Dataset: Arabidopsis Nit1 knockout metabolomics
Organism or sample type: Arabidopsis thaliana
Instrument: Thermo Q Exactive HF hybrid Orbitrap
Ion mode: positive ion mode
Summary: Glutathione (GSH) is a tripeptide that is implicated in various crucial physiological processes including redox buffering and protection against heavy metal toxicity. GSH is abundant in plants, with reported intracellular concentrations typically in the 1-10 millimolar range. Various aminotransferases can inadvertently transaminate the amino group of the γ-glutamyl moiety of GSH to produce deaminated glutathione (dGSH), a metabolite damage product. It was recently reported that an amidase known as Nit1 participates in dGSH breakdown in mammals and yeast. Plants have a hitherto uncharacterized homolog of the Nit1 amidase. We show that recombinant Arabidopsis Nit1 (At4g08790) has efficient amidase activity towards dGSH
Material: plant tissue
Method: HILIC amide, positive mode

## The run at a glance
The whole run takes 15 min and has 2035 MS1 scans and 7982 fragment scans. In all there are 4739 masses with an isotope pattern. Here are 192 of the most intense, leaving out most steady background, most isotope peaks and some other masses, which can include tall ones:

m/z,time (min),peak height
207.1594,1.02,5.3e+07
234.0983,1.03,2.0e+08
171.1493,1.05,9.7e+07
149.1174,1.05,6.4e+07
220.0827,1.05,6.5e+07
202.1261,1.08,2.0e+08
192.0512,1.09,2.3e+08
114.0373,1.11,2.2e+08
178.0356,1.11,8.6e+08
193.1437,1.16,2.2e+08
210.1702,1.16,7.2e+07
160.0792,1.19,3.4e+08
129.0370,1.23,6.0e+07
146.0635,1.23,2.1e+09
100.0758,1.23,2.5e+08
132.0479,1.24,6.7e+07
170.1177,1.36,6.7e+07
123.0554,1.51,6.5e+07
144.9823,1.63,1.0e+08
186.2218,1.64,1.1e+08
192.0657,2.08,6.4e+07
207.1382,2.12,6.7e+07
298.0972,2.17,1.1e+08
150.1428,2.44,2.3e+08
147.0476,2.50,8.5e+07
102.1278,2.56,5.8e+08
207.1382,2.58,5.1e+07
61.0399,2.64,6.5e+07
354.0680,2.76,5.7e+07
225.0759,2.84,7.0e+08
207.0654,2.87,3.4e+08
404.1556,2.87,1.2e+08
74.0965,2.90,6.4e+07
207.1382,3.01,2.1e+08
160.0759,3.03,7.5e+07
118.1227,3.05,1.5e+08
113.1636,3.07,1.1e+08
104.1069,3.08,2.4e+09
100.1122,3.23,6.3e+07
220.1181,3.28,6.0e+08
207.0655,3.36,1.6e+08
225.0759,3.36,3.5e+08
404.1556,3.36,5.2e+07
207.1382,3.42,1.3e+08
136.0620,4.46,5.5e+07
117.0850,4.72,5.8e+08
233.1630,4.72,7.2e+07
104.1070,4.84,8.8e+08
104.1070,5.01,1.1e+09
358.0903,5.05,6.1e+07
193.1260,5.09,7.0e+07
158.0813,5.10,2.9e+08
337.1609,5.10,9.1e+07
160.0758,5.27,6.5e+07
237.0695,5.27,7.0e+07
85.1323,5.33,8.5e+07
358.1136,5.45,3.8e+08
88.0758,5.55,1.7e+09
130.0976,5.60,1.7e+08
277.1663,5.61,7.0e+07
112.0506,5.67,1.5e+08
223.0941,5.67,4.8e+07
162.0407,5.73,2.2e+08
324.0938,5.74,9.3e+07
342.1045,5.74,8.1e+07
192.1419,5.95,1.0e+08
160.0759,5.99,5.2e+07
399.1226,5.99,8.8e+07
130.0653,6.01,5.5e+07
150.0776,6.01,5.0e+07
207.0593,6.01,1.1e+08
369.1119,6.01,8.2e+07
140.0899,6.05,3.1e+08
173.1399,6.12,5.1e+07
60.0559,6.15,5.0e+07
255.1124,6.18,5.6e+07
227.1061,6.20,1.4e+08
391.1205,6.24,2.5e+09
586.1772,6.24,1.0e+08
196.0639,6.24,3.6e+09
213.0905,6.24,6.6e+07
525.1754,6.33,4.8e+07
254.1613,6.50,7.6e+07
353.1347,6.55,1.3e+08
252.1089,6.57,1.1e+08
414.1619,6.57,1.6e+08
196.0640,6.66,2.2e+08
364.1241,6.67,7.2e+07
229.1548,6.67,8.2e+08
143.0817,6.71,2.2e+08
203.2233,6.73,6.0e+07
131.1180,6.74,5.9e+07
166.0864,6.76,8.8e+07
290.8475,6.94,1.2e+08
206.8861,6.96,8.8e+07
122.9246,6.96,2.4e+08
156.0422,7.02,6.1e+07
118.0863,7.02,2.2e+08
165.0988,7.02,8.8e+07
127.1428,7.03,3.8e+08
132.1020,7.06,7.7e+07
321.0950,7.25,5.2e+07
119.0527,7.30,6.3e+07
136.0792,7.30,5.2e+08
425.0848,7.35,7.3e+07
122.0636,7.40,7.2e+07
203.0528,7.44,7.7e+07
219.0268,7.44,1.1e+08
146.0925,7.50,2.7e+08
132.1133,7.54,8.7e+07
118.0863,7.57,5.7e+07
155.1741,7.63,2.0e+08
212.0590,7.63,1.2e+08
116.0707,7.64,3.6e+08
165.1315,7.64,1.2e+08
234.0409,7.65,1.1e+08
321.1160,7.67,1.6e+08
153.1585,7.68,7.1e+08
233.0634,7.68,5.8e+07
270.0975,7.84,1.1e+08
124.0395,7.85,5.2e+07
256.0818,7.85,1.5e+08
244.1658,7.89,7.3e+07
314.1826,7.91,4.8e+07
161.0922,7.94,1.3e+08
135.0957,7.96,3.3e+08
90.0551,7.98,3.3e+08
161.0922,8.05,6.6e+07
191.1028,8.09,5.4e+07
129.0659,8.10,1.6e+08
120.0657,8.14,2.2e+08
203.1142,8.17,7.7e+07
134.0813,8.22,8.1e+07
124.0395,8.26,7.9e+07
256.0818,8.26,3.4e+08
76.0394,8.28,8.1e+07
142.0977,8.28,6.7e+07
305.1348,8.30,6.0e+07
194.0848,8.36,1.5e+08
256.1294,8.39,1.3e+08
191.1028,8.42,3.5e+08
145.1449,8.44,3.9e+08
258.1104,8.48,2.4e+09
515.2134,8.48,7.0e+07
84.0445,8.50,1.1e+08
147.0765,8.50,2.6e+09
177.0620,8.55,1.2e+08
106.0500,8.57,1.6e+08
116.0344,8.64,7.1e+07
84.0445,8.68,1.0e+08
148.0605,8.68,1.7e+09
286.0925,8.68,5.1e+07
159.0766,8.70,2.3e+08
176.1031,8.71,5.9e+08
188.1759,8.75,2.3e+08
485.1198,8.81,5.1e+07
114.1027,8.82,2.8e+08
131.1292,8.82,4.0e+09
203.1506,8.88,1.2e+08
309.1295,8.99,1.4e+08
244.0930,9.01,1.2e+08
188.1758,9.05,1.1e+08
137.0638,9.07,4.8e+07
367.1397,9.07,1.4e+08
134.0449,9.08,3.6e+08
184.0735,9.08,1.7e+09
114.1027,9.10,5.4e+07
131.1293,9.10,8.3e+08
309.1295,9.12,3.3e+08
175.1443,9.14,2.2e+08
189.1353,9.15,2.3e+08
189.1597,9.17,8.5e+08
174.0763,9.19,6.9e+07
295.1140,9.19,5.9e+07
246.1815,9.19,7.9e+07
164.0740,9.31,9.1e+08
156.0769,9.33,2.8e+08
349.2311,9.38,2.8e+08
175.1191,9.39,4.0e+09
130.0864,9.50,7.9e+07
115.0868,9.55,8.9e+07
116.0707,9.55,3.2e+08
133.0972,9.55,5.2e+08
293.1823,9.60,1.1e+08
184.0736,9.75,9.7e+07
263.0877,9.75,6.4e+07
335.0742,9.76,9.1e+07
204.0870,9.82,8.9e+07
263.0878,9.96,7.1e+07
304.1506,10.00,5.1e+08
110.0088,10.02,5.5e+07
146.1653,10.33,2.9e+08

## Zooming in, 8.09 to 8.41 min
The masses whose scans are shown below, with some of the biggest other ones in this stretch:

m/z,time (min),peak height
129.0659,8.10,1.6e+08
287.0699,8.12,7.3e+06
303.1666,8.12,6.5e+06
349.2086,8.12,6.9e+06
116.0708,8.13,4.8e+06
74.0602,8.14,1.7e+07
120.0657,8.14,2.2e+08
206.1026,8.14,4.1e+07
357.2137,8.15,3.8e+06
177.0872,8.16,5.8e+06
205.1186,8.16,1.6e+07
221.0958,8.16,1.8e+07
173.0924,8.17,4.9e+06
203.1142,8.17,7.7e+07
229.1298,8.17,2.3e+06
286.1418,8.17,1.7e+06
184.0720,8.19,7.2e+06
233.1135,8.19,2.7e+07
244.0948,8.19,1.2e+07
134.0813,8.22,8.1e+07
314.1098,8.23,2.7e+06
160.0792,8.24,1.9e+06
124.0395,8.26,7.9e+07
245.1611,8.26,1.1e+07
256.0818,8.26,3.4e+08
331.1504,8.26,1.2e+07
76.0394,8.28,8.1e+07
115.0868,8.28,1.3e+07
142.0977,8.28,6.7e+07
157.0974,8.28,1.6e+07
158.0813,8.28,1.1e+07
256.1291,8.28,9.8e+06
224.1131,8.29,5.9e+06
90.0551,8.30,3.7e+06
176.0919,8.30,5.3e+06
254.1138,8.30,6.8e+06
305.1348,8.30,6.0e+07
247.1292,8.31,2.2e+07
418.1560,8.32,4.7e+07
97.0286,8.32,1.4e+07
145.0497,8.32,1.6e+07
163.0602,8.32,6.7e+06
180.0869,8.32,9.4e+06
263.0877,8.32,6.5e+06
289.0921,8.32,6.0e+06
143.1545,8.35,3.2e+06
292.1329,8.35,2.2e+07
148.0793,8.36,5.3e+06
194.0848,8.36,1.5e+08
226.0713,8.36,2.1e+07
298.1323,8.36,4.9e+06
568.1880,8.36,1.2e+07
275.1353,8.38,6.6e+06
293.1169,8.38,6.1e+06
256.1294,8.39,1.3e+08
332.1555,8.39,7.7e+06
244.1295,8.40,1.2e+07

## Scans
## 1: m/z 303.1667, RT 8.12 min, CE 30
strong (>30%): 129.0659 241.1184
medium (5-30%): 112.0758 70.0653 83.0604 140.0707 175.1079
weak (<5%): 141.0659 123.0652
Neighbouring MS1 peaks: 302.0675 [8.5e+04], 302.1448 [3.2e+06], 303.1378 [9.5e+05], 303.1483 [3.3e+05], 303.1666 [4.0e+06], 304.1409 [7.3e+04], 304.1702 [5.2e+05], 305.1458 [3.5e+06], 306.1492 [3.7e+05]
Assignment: Ion formula C12H23N4O5+; adduct and structure open. Likely class: Carboxylic acids and derivatives.
Peaks: 241.1184: C11H17N2O4+ (loss of CH6N2O); 175.1079: C7H15N2O3+ (loss of C5H8N2O2); 140.0707: C7H10NO2+ (loss of C5H13N3O3); 129.0659: C5H9N2O2+ (loss of C7H14N2O3); 112.0758: C6H10NO+ (loss of C6H13N3O4); 83.0604: C4H7N2+; 70.0653: C4H8N+

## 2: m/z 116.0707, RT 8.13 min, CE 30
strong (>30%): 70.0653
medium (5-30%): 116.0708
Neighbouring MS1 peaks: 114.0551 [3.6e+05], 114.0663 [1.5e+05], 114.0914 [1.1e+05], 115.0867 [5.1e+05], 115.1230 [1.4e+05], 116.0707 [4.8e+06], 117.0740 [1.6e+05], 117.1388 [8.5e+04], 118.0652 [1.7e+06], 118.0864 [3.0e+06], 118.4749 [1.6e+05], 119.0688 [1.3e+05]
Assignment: [M+H]+ of C5H9NO2, probably Proline, O=C(O)C1CCCN1. Likely class: Carboxylic acids and derivatives. A better scan would help confirm this.
Peaks: 116.0708: C5H10NO2+ (precursor); 70.0653: C4H8N+ pyrrolinium (proline/pyrrolidine immonium)
Ranked candidates for C5H9NO2 [M+H]+: Proline, O=C(O)C1CCCN1 (0.84); none of these (0.16)

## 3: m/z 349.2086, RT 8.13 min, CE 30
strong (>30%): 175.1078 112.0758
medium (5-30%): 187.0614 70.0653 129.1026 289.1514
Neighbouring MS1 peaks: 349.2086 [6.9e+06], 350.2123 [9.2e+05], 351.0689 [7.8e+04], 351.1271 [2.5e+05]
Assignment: Ion formula C14H29N4O6+; adduct and structure open.
Peaks: 289.1514: C11H21N4O5+ (loss of C3H8O); 187.0614: C9H7N4O+; 175.1078: C7H15N2O3+ (loss of C7H14N2O3); 129.1026: C6H13N2O+; 112.0758: C6H10NO+; 70.0653: C4H8N+

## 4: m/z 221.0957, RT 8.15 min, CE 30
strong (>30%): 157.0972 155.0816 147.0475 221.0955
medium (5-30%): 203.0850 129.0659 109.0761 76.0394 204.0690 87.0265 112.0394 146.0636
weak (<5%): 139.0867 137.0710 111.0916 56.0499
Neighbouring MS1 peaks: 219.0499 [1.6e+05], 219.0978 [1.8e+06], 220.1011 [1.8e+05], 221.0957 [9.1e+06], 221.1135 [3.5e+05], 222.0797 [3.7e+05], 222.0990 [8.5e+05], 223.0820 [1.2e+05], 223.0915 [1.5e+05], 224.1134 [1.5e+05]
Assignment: C8H17N2O3S+; most likely C8H16N2O3S as [M+H]+. No structure assigned.
Peaks: 221.0955: C8H17N2O3S+ (precursor); 204.0690: C8H14NO3S+ (loss of NH3); 203.0850: C8H15N2O2S+ (loss of H2O); 157.0972: C7H13N2O2+ (loss of CH4OS); 155.0816: C7H11N2O2+; 147.0475: C6H11O2S+ (loss of C2H6N2O); 146.0636: C6H12NOS+ (loss of C2H5NO2); 139.0867: C7H11N2O+; 129.0659: C5H9N2O2+ (loss of C3H8OS); 112.0394: C5H6NO2+; 109.0761: C6H9N2+; 87.0265: C4H7S+ (loss of C4H10N2O3); 76.0394: C2H6NO2+ (loss of C6H11NOS)

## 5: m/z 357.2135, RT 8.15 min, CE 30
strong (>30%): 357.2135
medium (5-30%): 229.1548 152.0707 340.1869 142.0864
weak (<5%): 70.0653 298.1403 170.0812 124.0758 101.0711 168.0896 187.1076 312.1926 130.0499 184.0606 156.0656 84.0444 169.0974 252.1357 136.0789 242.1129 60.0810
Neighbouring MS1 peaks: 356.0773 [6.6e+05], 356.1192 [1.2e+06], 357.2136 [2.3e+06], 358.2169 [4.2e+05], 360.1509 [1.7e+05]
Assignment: Ion formula probably C16H29N4O5+. Likely class: Carboxylic acids and derivatives.
Peaks: 357.2135: C16H29N4O5+ (precursor); 340.1869: C16H26N3O5+ (loss of NH3); 312.1926: C15H26N3O4+ (loss of CH3NO); 298.1403: C13H20N3O5+ (loss of C3H9N); 242.1129: C10H16N3O4+ (loss of C6H13NO); 229.1548: C11H21N2O3+ (loss of C5H8N2O2); 187.1076: C8H15N2O3+ (loss of C8H14N2O2); 184.0606: C8H10NO4+ (loss of C8H19N3O); 170.0812: C8H12NO3+ (loss of C8H17N3O2); 169.0974: C8H13N2O2+ (loss of C8H16N2O3); 156.0656: C7H10NO3+; 152.0707: C8H10NO2+; 142.0864: C7H12NO2+; 130.0499: C5H8NO3+; 124.0758: C7H10NO+; 101.0711: C4H9N2O+; 84.0444: C4H6NO+; 70.0653: C4H8N+; 60.0810: C3H10N+

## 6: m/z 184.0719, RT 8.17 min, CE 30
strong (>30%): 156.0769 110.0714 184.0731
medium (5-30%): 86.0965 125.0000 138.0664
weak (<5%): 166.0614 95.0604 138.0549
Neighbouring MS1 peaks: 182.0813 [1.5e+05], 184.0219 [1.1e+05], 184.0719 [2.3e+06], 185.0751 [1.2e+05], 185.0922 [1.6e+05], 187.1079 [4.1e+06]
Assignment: [M+H]+ of C7H9N3O3, probably 2-formamido-3-(1H-imidazol-5-yl)propanoic acid, O=CNC(Cc1cnc[nH]1)C(=O)O. Likely class: Carboxylic acids and derivatives.
Peaks: 184.0731: C7H10N3O3+ (precursor); 166.0614: C7H8N3O2+ (loss of H2O); 156.0769: C6H10N3O2+ (loss of CO); 138.0664: C6H8N3O+ (loss of CH2O2); 110.0714: C5H8N3+ histidine immonium; 95.0604: C5H7N2+ (loss of C2H3NO3)
Ranked candidates for C7H9N3O3 [M+H]+: 2-formamido-3-(1H-imidazol-5-yl)propanoic acid, O=CNC(Cc1cnc[nH]1)C(=O)O (0.75); none of these (0.25)

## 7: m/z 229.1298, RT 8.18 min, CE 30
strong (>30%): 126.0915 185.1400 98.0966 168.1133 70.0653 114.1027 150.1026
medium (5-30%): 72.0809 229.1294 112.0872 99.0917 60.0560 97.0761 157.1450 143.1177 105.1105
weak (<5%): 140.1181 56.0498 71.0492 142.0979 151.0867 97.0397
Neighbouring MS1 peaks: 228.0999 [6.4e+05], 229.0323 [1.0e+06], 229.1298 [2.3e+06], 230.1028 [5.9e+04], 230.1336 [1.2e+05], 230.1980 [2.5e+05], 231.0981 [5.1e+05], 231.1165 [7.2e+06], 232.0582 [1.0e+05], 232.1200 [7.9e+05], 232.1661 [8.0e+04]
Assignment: C9H17N4O3+; most likely C9H16N4O3 as [M+H]+. No structure assigned. Likely class: Carboxylic acids and derivatives.
Peaks: 229.1294: C9H17N4O3+ (precursor); 185.1400: C8H17N4O+ (loss of CO2); 168.1133: C8H14N3O+ (loss of CH3NO2); 157.1450: C7H17N4+ (loss of C2O3); 151.0867: C8H11N2O+ (loss of CH6N2O2); 150.1026: C8H12N3+ (loss of CH5NO3); 143.1177: C7H15N2O+ (loss of C2H2N2O2); 142.0979: C6H12N3O+ (loss of C3H5NO2); 140.1181: C7H14N3+ (loss of C2H3NO3); 126.0915: C7H12NO+ (loss of C2H5N3O2); 114.1027: C5H12N3+ (loss of C4H5NO3); 112.0872: C5H10N3+ (loss of C4H7NO3); 99.0917: C5H11N2+ (loss of C4H6N2O3); 98.0966: C6H12N+ (loss of C3H5N3O3); 97.0761: C5H9N2+ (loss of C4H8N2O3); 72.0809: C4H10N+ (loss of C5H7N3O3); 71.0492: C4H7O+ (loss of C5H10N4O2); 70.0653: C4H8N+ (loss of C5H9N3O3); 56.0498: C3H6N+ (loss of C6H11N3O3)

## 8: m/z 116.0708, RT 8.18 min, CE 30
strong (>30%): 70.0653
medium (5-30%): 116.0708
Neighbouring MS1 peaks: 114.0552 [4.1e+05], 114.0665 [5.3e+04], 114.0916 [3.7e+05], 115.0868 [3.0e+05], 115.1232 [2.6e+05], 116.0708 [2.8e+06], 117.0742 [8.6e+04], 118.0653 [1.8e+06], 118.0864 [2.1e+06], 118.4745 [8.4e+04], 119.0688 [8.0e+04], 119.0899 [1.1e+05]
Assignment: C5H10NO2+; most likely C5H9NO2 as [M+H]+. No structure assigned. Likely class: Carboxylic acids and derivatives. A better scan would help confirm this.
Peaks: 116.0708: C5H10NO2+ (precursor); 70.0653: C4H8N+ (loss of CH2O2)
Ranked candidates for C5H9NO2 [M+H]+: Proline, O=C(O)C1CCCN1 (0.32); Allylglycine, C=CCC(N)C(=O)O (0.03); none of these (0.65)

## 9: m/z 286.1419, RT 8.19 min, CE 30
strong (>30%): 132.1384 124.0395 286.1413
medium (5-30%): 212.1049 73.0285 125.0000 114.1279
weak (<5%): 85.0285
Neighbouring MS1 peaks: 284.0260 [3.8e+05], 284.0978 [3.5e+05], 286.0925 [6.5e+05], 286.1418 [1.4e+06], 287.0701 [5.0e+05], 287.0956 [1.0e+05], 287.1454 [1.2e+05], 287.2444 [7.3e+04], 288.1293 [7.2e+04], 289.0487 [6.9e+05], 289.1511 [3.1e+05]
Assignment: Ion formula probably C10H25NO6P+.
Peaks: 286.1413: C10H25NO6P+ (precursor); 212.1049: C7H19NO4P+ (loss of C3H6O2); 132.1384: C7H18NO+ (loss of C3H7O5P); 125.0000: C2H6O4P+ (loss of C8H19NO2); 124.0395: C6H6NO2+; 114.1279: C7H16N+ (loss of C3H9O6P); 85.0285: C4H5O2+; 73.0285: C3H5O2+

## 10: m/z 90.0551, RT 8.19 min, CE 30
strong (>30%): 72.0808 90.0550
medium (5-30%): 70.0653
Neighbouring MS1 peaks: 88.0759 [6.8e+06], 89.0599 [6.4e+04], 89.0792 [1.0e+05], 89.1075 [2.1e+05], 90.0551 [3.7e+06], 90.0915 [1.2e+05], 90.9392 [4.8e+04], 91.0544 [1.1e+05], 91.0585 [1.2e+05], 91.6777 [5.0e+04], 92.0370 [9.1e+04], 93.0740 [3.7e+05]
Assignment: Ion formula C3H8NO2+; adduct and structure open.

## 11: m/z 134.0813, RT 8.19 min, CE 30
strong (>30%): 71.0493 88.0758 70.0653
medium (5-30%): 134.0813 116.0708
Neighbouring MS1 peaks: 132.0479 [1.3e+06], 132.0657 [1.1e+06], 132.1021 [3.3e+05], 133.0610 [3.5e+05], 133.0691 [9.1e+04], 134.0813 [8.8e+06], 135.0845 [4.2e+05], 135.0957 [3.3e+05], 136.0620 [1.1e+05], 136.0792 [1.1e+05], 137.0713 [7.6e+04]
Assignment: [M+H]+ of C5H11NO3, probably NC(CCCO)C(=O)O. Likely class: Carboxylic acids and derivatives.
Peaks: 134.0813: C5H12NO3+ (precursor); 116.0708: C5H10NO2+ (loss of H2O); 88.0758: C4H10NO+ (loss of CH2O2); 71.0493: C4H7O+ (loss of CH5NO2); 70.0653: C4H8N+ (loss of CH2O2 + H2O)
Ranked candidates for C5H11NO3 [M+H]+: NC(CCCO)C(=O)O (0.74); none of these (0.26)

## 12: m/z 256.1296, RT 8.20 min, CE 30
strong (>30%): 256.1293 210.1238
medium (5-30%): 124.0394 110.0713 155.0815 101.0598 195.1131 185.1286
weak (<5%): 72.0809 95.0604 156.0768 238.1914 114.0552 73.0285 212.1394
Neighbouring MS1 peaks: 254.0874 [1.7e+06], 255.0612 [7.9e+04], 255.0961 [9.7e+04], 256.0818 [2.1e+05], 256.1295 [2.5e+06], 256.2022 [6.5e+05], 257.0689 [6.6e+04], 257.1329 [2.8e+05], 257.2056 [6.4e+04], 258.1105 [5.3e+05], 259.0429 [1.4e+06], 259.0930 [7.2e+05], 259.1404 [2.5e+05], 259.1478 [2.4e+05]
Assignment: Tentatively CC(C)C(NC(Cc1cnc[nH]1)C(=O)O)C(=O)O (C11H17N3O4, [M+H]+). Likely class: Carboxylic acids and derivatives.
Peaks: 256.1293: C11H18N3O4+ (precursor); 210.1238: C10H16N3O2+ (loss of CH2O2); 195.1131: C10H15N2O2+ (loss of CH3NO2); 185.1286: C9H17N2O2+ (loss of C2HNO2); 156.0768: C6H10N3O2+ (loss of C5H8O2); 155.0815: C7H11N2O2+ (loss of C4H7NO2); 124.0394: C6H6NO2+ (loss of C5H12N2O2); 114.0552: C5H8NO2+ (loss of C6H10N2O2); 110.0713: C5H8N3+ (loss of C6H10O4); 101.0598: C5H9O2+ (loss of C6H9N3O2); 95.0604: C5H7N2+ (loss of C6H11NO4); 72.0809: C4H10N+ (loss of C7H8N2O4)
Ranked candidates for C11H17N3O4 [M+H]+: CC(C)C(NC(Cc1cnc[nH]1)C(=O)O)C(=O)O (0.65); CC(C)C(O)C(=O)NC(Cc1cnc[nH]1)C(=O)O (in silico) (0.03); none of these (0.32)

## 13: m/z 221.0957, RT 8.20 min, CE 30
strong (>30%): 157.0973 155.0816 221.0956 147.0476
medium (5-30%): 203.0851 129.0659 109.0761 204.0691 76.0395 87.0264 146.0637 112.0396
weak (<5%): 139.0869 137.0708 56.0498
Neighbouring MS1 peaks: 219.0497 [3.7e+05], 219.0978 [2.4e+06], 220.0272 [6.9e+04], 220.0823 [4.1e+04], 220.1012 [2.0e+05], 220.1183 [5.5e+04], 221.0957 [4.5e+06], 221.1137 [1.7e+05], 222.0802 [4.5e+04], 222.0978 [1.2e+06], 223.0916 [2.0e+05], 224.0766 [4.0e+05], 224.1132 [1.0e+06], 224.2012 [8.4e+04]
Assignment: Precursor loses H2O to 203.0851. By mass alone: 157.0973 C7H13N2O2+, 129.0659 C5H9N2O2+, 76.0395 C2H6NO2+.

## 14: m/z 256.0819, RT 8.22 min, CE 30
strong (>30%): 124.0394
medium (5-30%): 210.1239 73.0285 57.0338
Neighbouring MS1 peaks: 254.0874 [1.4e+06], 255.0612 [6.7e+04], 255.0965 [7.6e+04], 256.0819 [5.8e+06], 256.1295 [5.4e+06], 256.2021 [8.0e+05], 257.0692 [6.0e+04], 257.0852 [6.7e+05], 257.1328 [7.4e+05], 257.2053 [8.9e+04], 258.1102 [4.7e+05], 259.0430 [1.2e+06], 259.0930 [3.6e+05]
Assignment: [M+H]+ of C11H13NO6, probably ribosylnicotinic acid, O=C([O-])c1ccc[n+](C2OC(CO)C(O)C2O)c1. Likely class: Organooxygen compounds. The spectrum may be mixed.
Peaks: 124.0394: C6H6NO2+ (piece *[n+]1cccc(C(=O)[O-])c1); 73.0285: C3H5O2+ (loss of C8H9NO4); 57.0338: C3H5O+ (loss of C8H9NO5)
Ranked candidates for C11H13NO6 [M+H]+: ribosylnicotinic acid, O=C([O-])c1ccc[n+](C2OC(CO)C(O)C2O)c1 (0.75); O=C([O-])c1ccc[n+](C2OCC(O)C(O)C2O)c1 (0.10); none of these (0.15)

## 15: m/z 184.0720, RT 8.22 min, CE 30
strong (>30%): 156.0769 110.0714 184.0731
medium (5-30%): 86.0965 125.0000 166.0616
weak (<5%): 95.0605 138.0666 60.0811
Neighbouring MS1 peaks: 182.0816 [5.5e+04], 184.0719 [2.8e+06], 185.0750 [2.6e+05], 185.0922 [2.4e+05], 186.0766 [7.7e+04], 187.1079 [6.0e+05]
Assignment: [M+H]+ of C7H9N3O3, probably 2-formamido-3-(1H-imidazol-5-yl)propanoic acid, O=CNC(Cc1cnc[nH]1)C(=O)O.
Peaks: 184.0731: C7H10N3O3+ (precursor); 166.0616: C7H8N3O2+ (loss of H2O); 156.0769: C6H10N3O2+ (loss of CO); 110.0714: C5H8N3+ histidine immonium; 95.0605: C5H7N2+ (loss of C2H3NO3)
Ranked candidates for C7H9N3O3 [M+H]+: 2-formamido-3-(1H-imidazol-5-yl)propanoic acid, O=CNC(Cc1cnc[nH]1)C(=O)O (0.75); none of these (0.25)

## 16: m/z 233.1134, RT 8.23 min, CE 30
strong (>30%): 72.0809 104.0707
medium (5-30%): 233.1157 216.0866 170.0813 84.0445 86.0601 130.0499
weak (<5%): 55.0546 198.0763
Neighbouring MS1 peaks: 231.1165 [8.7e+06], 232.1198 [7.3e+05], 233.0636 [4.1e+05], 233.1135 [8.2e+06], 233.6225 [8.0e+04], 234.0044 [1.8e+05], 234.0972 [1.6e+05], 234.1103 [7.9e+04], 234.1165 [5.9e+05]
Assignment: C9H17N2O5+; most likely C9H16N2O5 as [M+H]+. No structure assigned. Likely class: Carboxylic acids and derivatives. A better scan would help confirm this.
Peaks: 233.1157: C9H17N2O5+ (precursor); 216.0866: C9H14NO5+ (loss of NH3); 198.0763: C9H12NO4+ (loss of H2O + NH3); 170.0813: C8H12NO3+ (loss of CH5NO2); 130.0499: C5H8NO3+ (loss of C4H9NO2); 104.0707: C4H10NO2+ (loss of C5H7NO3); 86.0601: C4H8NO+ (loss of C5H9NO4); 84.0445: C4H6NO+ (loss of C5H11NO4); 72.0809: C4H10N+ (loss of C5H7NO5); 55.0546: C4H7+ (loss of C5H10N2O5)
Ranked candidates for C9H16N2O5 [M+H]+: gamma-Glutamyl-GABA, NC(CCC(=O)NCCCC(=O)O)C(=O)O (0.31); none of these (0.69)

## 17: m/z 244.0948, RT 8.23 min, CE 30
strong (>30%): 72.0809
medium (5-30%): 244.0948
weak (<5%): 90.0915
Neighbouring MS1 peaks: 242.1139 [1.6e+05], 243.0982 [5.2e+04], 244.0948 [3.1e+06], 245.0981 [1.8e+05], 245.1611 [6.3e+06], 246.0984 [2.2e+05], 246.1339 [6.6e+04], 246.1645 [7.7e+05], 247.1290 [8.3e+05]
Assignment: Tentatively CN(C)CCOP(=O)(O)OCC(O)CO (C7H18NO6P, [M+H]+).
Peaks: 244.0948: C7H19NO6P+ (precursor); 90.0915: C4H12NO+ (loss of C3H7O5P); 72.0809: C4H10N+ (loss of C3H9O6P)
Ranked candidates for C7H18NO6P [M+H]+: CN(C)CCOP(=O)(O)OCC(O)CO (0.53); none of these (0.47)

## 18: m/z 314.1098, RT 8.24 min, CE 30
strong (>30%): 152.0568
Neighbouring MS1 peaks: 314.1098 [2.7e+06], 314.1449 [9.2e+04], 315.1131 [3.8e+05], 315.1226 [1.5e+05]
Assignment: Ion formula C11H16N5O6+; adduct and structure open.
Peaks: 152.0568: C5H6N5O+ (loss of C6H10O5)

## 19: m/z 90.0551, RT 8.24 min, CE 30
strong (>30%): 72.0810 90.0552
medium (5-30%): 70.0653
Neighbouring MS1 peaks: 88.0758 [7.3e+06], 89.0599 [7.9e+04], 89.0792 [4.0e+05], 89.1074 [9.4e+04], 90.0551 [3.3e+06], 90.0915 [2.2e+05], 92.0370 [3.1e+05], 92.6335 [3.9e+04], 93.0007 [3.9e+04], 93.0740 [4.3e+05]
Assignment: Ion formula C3H8NO2+; adduct and structure open. Possibly formed in the source. Much of the strong signal is not assigned to this ion.

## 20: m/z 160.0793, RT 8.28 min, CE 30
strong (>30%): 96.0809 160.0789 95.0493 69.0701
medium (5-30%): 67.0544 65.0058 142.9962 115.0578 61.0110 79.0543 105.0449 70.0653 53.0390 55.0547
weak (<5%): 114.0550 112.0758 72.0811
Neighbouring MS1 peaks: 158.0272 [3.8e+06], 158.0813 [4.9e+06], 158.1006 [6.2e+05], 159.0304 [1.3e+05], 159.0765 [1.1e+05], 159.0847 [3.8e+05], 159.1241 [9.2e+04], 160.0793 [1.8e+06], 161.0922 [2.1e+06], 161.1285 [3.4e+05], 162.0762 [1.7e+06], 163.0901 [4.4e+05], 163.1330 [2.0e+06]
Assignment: Tentatively 6-methylsulfinylhexanenitrile, C[S+]([O-])CCCCCC#N (C7H13NOS, [M+H]+).
Peaks: 160.0789: C7H14NOS+ (precursor); 115.0578: C6H11S+ (loss of CH3NO); 96.0809: C6H10N+ (loss of CH4OS); 95.0493: C6H7O+; 79.0543: C6H7+; 70.0653: C4H8N+ (loss of C3H6OS); 69.0701: C5H9+ (loss of C2H5NOS); 67.0544: C5H7+ (loss of C2H7NOS); 65.0058: CH5OS+ (loss of C6H9N); 61.0110: C2H5S+ (loss of C5H9NO); 55.0547: C4H7+ (loss of C3H7NOS); 53.0390: C4H5+ (loss of C3H9NOS)
Ranked candidates for C7H13NOS [M+H]+: 6-methylsulfinylhexanenitrile, C[S+]([O-])CCCCCC#N (0.51); 6-(methylthio)hexanenitrile oxide, CSCCCCCC#[N+][O-] (0.07); none of these (0.42)

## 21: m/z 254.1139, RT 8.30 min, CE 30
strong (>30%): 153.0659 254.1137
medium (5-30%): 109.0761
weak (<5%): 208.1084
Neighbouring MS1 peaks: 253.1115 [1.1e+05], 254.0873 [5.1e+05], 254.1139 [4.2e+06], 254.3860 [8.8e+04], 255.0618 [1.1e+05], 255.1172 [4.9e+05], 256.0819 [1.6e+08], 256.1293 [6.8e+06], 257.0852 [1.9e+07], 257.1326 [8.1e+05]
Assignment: C11H16N3O4+; most likely C11H15N3O4 as [M+H]+. No structure assigned. Likely class: Carboxylic acids and derivatives.
Peaks: 254.1137: C11H16N3O4+ (precursor); 153.0659: C7H9N2O2+ (loss of C4H7NO2); 109.0761: C6H9N2+ (loss of C5H7NO4)

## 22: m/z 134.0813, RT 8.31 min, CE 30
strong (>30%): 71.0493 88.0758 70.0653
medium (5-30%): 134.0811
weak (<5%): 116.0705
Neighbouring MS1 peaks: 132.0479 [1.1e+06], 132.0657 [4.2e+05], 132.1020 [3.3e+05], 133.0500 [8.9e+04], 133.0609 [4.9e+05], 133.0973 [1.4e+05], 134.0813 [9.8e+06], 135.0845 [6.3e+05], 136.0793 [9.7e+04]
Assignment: [M+H]+ of C5H11NO3, probably NC(CCCO)C(=O)O. Likely class: Carboxylic acids and derivatives.
Peaks: 134.0811: C5H12NO3+ (precursor); 116.0705: C5H10NO2+ (loss of H2O); 88.0758: C4H10NO+ (loss of CH2O2); 71.0493: C4H7O+ (loss of CH5NO2); 70.0653: C4H8N+ (loss of CH2O2 + H2O)
Ranked candidates for C5H11NO3 [M+H]+: NC(CCCO)C(=O)O (0.74); none of these (0.26)

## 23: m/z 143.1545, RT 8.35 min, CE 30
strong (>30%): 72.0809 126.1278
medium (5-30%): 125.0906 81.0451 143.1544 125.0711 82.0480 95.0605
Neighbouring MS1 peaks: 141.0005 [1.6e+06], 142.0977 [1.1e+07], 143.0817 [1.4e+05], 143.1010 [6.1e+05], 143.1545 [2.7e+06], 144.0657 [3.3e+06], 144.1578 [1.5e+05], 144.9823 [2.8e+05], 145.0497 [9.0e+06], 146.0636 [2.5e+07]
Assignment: Ion formula C8H19N2+; adduct and structure open.
Peaks: 143.1544: C8H19N2+ (precursor); 126.1278: C8H16N+ (loss of NH3); 72.0809: C4H10N+ (loss of C4H9N)

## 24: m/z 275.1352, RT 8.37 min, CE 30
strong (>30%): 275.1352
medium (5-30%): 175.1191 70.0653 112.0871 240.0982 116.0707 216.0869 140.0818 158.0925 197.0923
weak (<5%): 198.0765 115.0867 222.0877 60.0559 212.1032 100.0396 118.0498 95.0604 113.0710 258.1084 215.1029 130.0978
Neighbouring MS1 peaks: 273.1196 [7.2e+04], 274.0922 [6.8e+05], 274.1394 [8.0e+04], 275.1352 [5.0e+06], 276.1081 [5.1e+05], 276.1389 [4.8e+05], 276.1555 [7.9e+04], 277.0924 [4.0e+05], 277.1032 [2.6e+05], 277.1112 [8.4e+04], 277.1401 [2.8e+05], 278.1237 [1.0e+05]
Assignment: Level 3: C10H18N4O5 | [M+H]+ | 5-carbamimidamido-2-(3-carboxypropanoylamino)pentanoic acid or isomer | N=C(N)NCCCC(NC(=O)CCC(=O)O)C(=O)O.
Peaks: 275.1352: C10H19N4O5+ (precursor); 258.1084: C10H16N3O5+ (loss of NH3); 240.0982: C10H14N3O4+ (loss of H2O + NH3); 222.0877: C10H12N3O3+ (loss of 2 H2O + NH3); 216.0869: C9H14NO5+ (loss of CH5N3); 215.1029: C9H15N2O4+ (loss of CH4N2O); 212.1032: C9H14N3O3+ (loss of CH5NO2); 198.0765: C9H12NO4+ (loss of CH7N3O); 197.0923: C9H13N2O3+ (loss of CH6N2O2); 175.1191: C6H15N4O2+ (loss of C4H4O3); 158.0925: C6H12N3O2+ (loss of C4H7NO3); 140.0818: C6H10N3O+ (loss of C4H9NO4); 116.0707: C5H10NO2+ (loss of C5H9N3O3); 112.0871: C5H10N3+ (loss of C5H9NO5); 95.0604: C5H7N2+ (loss of C5H12N2O5); 70.0653: C4H8N+

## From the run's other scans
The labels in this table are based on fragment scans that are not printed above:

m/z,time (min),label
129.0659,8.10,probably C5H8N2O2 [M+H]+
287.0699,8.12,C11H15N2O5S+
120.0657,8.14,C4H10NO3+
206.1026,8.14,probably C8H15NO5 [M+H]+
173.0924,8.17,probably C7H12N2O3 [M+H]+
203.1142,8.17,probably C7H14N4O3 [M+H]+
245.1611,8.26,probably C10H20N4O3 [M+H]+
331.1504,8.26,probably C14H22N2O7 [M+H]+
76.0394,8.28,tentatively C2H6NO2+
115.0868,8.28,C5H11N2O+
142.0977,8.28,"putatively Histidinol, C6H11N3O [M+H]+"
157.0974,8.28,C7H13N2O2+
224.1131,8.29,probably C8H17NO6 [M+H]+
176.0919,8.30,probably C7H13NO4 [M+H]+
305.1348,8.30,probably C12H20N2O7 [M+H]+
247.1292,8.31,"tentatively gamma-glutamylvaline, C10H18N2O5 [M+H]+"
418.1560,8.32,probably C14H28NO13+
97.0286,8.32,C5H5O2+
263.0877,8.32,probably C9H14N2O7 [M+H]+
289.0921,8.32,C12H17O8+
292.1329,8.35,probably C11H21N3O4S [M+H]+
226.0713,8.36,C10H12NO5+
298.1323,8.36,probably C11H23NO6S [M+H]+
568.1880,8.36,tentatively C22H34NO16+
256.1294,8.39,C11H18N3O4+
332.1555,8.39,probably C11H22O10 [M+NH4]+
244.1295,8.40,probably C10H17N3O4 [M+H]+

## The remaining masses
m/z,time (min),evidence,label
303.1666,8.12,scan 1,C12H23N4O5+
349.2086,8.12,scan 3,C14H29N4O6+
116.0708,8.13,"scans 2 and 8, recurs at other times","likely Proline, C5H9NO2 [M+H]+ (perhaps background, or a peak's tail)"
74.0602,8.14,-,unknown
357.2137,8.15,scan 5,tentatively C16H29N4O5+
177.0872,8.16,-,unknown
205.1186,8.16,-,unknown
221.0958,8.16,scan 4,probably C8H16N2O3S [M+H]+
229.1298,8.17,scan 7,probably C9H16N4O3 [M+H]+
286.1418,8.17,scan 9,tentatively C10H25NO6P+
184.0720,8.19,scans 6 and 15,"likely 2-formamido-3-(1H-imidazol-5-yl)propanoic acid, C7H9N3O3 [M+H]+"
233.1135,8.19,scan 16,probably C9H16N2O5 [M+H]+
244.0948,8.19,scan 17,"tentatively CN(C)CCOP(=O)(O)OCC(O)CO, C7H18NO6P [M+H]+"
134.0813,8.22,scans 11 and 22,"likely NC(CCCO)C(=O)O, C5H11NO3 [M+H]+"
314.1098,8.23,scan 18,C11H16N5O6+
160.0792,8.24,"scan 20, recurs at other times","tentatively 6-methylsulfinylhexanenitrile, C7H13NOS [M+H]+ (perhaps background, or a peak's tail)"
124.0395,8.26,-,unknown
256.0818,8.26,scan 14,"likely ribosylnicotinic acid, C11H13NO6 [M+H]+ (the spectrum may be mixed)"
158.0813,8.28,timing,probably [M+H-H2O]+ of the molecule that gives 176.0919 (C7H13NO4)
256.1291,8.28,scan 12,"tentatively CC(C)C(NC(Cc1cnc[nH]1)C(=O)O)C(=O)O, C11H17N3O4 [M+H]+"
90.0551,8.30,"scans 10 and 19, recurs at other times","probably C3H8NO2+ (perhaps background, or a peak's tail)"
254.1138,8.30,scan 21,probably C11H15N3O4 [M+H]+
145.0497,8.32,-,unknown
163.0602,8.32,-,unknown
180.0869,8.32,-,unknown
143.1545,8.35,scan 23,C8H19N2+
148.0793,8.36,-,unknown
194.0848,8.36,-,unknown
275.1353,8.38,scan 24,"tentatively 5-carbamimidamido-2-(3-carboxypropanoylamino)pentanoic acid or an isomer, C10H18N4O5 [M+H]+"
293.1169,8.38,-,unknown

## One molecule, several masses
- At 8.30 min, 2 masses probably come from one molecule, C7H13NO4: 176.0919 [M+H]+ and 158.0813 [M+H-H2O]+.